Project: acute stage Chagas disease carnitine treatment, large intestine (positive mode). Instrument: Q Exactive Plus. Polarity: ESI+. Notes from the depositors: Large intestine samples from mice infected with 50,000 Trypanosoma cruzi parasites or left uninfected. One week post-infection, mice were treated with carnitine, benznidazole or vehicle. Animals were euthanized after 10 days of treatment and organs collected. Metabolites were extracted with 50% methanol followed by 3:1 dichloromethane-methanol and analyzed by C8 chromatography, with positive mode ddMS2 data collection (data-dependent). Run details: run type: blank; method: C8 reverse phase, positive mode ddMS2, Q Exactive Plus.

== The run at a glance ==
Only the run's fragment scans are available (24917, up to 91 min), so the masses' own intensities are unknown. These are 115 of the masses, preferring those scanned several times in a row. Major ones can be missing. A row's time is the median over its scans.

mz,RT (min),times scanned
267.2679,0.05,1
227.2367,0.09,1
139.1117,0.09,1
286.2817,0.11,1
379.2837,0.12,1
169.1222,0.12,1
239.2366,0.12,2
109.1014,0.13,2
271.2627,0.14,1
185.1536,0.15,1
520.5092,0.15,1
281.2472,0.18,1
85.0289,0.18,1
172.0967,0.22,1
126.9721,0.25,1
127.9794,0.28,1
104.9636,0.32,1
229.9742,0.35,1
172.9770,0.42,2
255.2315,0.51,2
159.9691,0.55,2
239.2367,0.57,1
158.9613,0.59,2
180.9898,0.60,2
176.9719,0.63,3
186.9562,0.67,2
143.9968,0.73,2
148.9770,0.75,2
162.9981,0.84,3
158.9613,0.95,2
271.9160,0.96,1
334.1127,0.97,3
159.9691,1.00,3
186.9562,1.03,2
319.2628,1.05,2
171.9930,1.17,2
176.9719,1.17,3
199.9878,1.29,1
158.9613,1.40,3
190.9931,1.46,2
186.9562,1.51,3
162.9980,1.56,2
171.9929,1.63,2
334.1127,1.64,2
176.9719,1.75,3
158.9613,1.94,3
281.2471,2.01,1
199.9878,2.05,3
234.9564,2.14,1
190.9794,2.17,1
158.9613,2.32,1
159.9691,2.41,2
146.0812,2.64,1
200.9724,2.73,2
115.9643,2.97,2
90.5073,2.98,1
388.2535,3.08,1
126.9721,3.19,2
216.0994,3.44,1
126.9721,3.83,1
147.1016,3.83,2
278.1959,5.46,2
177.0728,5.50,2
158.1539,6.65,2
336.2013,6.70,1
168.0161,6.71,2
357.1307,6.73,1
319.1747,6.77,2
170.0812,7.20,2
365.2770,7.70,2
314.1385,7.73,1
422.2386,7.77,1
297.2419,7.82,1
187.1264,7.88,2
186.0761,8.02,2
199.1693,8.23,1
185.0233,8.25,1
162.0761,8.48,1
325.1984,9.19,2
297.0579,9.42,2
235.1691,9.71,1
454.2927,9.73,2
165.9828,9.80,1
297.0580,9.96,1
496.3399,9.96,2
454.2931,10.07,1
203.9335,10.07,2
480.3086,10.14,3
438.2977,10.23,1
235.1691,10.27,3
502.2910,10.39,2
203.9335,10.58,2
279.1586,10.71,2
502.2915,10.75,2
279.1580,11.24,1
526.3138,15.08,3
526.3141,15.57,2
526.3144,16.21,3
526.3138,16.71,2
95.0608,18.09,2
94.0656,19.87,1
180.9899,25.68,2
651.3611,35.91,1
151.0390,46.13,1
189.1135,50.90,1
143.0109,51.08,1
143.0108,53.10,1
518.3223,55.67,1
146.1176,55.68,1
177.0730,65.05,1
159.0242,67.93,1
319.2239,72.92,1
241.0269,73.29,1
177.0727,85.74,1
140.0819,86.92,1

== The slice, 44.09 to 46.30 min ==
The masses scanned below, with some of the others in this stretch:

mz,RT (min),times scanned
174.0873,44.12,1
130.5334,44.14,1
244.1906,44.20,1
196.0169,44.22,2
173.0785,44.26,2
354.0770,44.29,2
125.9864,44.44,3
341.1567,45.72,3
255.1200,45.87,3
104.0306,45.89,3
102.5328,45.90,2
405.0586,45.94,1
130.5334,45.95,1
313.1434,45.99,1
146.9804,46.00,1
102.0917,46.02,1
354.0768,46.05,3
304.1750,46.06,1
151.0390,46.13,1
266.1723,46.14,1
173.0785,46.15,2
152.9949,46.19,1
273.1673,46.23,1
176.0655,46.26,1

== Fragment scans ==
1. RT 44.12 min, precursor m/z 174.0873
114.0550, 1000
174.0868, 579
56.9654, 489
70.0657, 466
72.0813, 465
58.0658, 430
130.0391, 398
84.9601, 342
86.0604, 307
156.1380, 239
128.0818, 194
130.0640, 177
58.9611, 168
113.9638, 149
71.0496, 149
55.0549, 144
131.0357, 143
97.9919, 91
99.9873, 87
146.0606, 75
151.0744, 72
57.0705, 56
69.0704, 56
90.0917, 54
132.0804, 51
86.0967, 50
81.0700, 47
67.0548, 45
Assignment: Tentative composition C6H12N3O3+. This spectrum alone may not be enough to confirm it.
Structure candidates for C6H11N3O3 [M+H]+, most likely first:
- 2-oxoarginine, N=C(N)NCCCC(=O)C(=O)O: 0.38
- other: 0.62
Peak formulas, by exact mass:
- 174.0868 C6H12N3O3+ (precursor)
- 128.0818 C5H10N3O+ loss of CH2O2
- 114.0550 C5H8NO2+ loss of CH4N2O
- 90.0917 C4H12NO+ loss of C2N2O2
- 86.0967 C5H12N+ loss of CN2O3
- 86.0604 C4H8NO+ loss of C2H4N2O2
- 72.0813 C4H10N+ loss of C2H2N2O3
- 71.0496 C4H7O+ loss of C2H5N3O2
- 70.0657 C4H8N+ loss of C2H4N2O3
- 69.0704 C5H9+ loss of CH3N3O3
- 67.0548 C5H7+ loss of CH5N3O3
- 58.0658 C3H8N+ loss of C3H4N2O3
- 57.0705 C4H9+ loss of C2H3N3O3
- 55.0549 C4H7+ loss of C2H5N3O3

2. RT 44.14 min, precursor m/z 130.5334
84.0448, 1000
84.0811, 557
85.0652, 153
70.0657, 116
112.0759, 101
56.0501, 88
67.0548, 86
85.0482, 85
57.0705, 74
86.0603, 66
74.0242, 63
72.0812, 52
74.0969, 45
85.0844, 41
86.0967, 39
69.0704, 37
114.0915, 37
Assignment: No confident match or formula.

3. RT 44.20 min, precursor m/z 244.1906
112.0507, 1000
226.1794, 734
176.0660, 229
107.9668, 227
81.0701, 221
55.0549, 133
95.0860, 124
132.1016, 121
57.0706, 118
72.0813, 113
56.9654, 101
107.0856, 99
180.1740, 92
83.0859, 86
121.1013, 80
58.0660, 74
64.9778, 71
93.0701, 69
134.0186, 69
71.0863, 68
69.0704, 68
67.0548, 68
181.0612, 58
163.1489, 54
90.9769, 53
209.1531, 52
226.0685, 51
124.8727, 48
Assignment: The ion is C13H26NO3+.
Peak formulas, by exact mass:
- 226.1794 C13H24NO2+ loss of H2O
- 209.1531 C13H21O2+ loss of H2O + NH3
- 180.1740 C12H22N+ loss of CH2O2 + H2O
- 163.1489 C12H19+
- 132.1016 C6H14NO2+ loss of C7H12O
- 121.1013 C9H13+
- 107.0856 C8H11+
- 95.0860 C7H11+ loss of C6H15NO3
- 93.0701 C7H9+
- 83.0859 C6H11+ loss of C7H15NO3
- 81.0701 C6H9+ loss of C7H17NO3
- 72.0813 C4H10N+ loss of C9H16O3
- 71.0863 C5H11+ loss of C8H15NO3
- 69.0704 C5H9+ loss of C8H17NO3
- 67.0548 C5H7+ loss of C8H19NO3
- 58.0660 C3H8N+ loss of C10H18O3
- 57.0706 C4H9+ loss of C9H17NO3
- 55.0549 C4H7+ loss of C9H19NO3

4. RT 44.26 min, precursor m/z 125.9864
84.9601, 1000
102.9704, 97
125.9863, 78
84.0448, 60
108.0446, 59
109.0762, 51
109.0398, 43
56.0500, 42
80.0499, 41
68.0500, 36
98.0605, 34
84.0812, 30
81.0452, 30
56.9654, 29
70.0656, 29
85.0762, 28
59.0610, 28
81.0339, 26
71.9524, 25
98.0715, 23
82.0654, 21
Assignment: Reads as calcium adduct ion (CaC3H4NO2+).

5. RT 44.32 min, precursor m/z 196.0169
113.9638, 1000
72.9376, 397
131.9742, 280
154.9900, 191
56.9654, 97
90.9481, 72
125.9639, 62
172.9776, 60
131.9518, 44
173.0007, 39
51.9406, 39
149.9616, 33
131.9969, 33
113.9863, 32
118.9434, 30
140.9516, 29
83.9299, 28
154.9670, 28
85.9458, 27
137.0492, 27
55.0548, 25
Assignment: Reads as inorganic or metal-containing ion.

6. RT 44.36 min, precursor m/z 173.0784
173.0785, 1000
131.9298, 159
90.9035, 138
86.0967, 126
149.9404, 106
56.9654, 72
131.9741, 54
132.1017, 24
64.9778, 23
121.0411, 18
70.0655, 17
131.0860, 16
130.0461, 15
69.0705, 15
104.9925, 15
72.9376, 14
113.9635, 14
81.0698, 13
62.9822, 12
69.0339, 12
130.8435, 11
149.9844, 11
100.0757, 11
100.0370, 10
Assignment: By mass alone: 100.0757 C5H10NO+, 70.0655 C4H8N+.

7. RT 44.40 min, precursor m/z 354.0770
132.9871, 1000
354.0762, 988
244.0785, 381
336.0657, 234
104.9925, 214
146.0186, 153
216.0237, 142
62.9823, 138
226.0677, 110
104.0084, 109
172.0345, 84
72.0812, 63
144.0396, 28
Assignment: Neutral losses: H2O to 336.0657. By mass alone: 72.0812 C4H10N+.

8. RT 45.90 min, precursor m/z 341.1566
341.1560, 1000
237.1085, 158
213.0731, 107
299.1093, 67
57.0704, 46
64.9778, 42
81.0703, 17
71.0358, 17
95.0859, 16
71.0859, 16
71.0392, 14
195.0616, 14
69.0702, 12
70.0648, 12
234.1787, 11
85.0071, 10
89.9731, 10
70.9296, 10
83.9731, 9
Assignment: Neutral losses: C3H6 to 299.1093. By mass alone: 95.0859 C7H11+, 81.0703 C6H9+, 71.0859 C5H11+, 70.0648 C4H8N+, 69.0702 C5H9+, 57.0704 C4H9+.

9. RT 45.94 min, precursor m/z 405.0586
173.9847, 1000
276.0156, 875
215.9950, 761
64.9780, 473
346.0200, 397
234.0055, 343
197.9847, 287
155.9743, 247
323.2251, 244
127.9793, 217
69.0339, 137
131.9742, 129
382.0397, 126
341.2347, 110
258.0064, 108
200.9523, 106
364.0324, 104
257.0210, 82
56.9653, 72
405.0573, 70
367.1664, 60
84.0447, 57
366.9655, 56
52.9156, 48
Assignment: Neutral losses: C5H7NO3 to 276.0156. By mass alone: 84.0447 C4H6NO+, 69.0339 C4H5O+.

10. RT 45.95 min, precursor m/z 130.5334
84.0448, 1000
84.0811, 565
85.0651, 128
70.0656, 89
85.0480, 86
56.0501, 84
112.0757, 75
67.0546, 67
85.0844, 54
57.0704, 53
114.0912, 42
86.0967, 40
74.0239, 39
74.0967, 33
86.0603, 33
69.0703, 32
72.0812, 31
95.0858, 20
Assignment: Not annotated.

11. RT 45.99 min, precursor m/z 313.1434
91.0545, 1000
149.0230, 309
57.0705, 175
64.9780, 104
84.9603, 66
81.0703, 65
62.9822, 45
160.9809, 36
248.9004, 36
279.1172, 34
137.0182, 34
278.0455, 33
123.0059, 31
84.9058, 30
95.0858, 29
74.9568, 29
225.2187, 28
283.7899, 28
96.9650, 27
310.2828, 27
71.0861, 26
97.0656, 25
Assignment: Ranked ion formulas (unconfirmed): C19H21O4+ 0.60. Under C19H21O4+: fragment formulas: 149.0230 C8H5O3+, 91.0545 C7H7+, 81.0703 C6H9+, 57.0705 C4H9+.

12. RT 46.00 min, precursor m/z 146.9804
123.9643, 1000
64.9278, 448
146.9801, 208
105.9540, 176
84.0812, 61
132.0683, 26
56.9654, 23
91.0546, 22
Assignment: Reads as inorganic or metal-containing ion.

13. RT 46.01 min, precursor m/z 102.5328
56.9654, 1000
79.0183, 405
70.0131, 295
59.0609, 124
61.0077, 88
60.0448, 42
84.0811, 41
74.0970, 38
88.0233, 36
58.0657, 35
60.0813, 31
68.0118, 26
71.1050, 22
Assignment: Unknown.

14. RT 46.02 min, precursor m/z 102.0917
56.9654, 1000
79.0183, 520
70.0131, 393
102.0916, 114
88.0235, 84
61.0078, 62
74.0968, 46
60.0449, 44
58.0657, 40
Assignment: Tentative composition C5H12NO+. This ion alone may not settle the call. Some main peaks are unassigned, so the spectrum may be mixed.

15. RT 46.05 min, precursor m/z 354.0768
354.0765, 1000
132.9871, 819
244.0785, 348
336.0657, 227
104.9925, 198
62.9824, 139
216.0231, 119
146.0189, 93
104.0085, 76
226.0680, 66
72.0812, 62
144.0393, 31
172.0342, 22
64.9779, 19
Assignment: Neutral losses: H2O to 336.0657. By mass alone: 72.0812 C4H10N+.

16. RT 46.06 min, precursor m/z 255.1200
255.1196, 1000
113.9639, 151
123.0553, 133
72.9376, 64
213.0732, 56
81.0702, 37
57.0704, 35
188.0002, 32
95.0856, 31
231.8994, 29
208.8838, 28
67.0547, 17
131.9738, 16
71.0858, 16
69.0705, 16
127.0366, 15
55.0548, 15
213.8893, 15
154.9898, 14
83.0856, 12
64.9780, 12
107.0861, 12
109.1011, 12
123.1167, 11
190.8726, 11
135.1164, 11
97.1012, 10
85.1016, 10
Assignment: Neutral losses: C3H6 to 213.0732. By mass alone: 123.1167 C9H15+, 123.0553 C6H7N2O+, 109.1011 C8H13+, 97.1012 C7H13+, 95.0856 C7H11+, 85.1016 C6H13+, 83.0856 C6H11+, 81.0702 C6H9+, 71.0858 C5H11+, 67.0547 C5H7+.

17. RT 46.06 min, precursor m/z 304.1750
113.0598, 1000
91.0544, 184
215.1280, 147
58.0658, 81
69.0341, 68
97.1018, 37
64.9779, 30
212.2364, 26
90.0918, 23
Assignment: Likely C=C(C)C(=O)OCCOCCOCCOC(=O)C(=C)C (C14H22O6, [M+NH4]+).
Structure candidates for C14H22O6 [M+NH4]+, most likely first:
- C=C(C)C(=O)OCCOCCOCCOC(=O)C(=C)C: 0.74
- other: 0.26
Peak formulas, by exact mass:
- 215.1280 C11H19O4+ loss of C3H7NO2
- 113.0598 C6H9O2+ loss of C8H17NO4
- 91.0544 C7H7+
- 69.0341 C4H5O+

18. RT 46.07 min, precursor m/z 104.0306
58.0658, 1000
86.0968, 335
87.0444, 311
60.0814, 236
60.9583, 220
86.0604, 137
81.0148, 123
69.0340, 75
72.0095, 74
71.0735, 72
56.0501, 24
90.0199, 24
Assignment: Not annotated.

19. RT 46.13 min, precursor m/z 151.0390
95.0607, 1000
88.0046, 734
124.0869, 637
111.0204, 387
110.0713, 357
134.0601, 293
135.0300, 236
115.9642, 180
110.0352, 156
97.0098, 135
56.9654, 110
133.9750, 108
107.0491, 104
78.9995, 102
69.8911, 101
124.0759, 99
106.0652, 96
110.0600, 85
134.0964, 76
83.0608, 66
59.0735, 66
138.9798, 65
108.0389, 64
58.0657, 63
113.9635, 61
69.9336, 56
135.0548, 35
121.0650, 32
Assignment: Neutral losses: CO2 to 107.0491. By mass alone: 110.0352 C4H4N3O+, 107.0491 C7H7O+.

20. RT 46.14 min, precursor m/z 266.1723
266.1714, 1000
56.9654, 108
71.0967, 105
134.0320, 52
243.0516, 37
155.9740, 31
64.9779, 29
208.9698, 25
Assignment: The ion is C13H25NNaO3+. This ion alone may not settle the call.

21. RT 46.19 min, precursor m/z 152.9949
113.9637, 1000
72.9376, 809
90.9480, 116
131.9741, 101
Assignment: Reads as inorganic or metal-containing ion.

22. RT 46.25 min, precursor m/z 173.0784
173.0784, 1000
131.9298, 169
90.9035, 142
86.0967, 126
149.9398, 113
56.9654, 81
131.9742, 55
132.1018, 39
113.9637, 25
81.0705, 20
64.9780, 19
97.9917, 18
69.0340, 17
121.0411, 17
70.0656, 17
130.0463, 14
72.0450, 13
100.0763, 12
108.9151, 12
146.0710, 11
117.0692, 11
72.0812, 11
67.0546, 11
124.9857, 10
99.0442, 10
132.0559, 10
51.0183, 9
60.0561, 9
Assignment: By mass alone: 99.0442 C5H7O2+, 70.0656 C4H8N+.

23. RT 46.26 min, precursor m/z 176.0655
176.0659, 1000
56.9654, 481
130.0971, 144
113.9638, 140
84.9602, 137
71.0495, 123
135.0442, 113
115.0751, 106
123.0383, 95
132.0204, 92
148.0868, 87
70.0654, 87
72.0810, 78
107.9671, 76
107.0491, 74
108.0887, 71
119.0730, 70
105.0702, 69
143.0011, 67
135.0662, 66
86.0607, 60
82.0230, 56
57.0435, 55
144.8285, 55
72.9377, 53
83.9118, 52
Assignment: By mass alone: 105.0702 C8H9+.

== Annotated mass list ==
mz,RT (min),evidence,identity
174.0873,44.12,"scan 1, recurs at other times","tentatively C6H12N3O3+ (perhaps background, or a peak's tail)"
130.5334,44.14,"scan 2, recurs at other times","not assigned (perhaps background, or a peak's tail)"
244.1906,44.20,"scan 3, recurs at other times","C13H26NO3+ (perhaps background, or a peak's tail)"
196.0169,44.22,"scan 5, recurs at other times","probably an inorganic or metal-containing ion (perhaps background, or a peak's tail)"
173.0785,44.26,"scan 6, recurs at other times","not assigned (perhaps background, or a peak's tail)"
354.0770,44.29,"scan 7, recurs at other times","not assigned (perhaps background, or a peak's tail)"
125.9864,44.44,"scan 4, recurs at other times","probably a calcium adduct ion (perhaps background, or a peak's tail)"
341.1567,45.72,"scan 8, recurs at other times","not assigned (perhaps background, or a peak's tail)"
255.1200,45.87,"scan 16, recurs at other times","not assigned (perhaps background, or a peak's tail)"
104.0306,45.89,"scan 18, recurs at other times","not assigned (perhaps background, or a peak's tail)"
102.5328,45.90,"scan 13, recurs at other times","not assigned (perhaps background, or a peak's tail)"
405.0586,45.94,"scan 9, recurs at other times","not assigned (perhaps background, or a peak's tail)"
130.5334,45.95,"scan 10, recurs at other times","not assigned (perhaps background, or a peak's tail)"
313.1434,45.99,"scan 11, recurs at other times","not assigned (perhaps background, or a peak's tail)"
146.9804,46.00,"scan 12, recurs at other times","probably an inorganic or metal-containing ion (perhaps background, or a peak's tail)"
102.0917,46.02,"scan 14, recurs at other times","tentatively C5H12NO+ (the spectrum may be mixed) (perhaps background, or a peak's tail)"
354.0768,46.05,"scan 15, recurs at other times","not assigned (perhaps background, or a peak's tail)"
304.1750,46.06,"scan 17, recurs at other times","likely C=C(C)C(=O)OCCOCCOCCOC(=O)C(=C)C, C14H22O6 [M+NH4]+, usually a lab contaminant (perhaps background, or a peak's tail)"
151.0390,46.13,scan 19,not assigned
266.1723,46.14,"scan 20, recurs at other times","probably C13H25NNaO3+ (perhaps background, or a peak's tail)"
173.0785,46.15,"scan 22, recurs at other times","not assigned (perhaps background, or a peak's tail)"
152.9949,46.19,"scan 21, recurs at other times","probably an inorganic or metal-containing ion (perhaps background, or a peak's tail)"
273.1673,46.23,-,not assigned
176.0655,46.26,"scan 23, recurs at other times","not assigned (perhaps background, or a peak's tail)"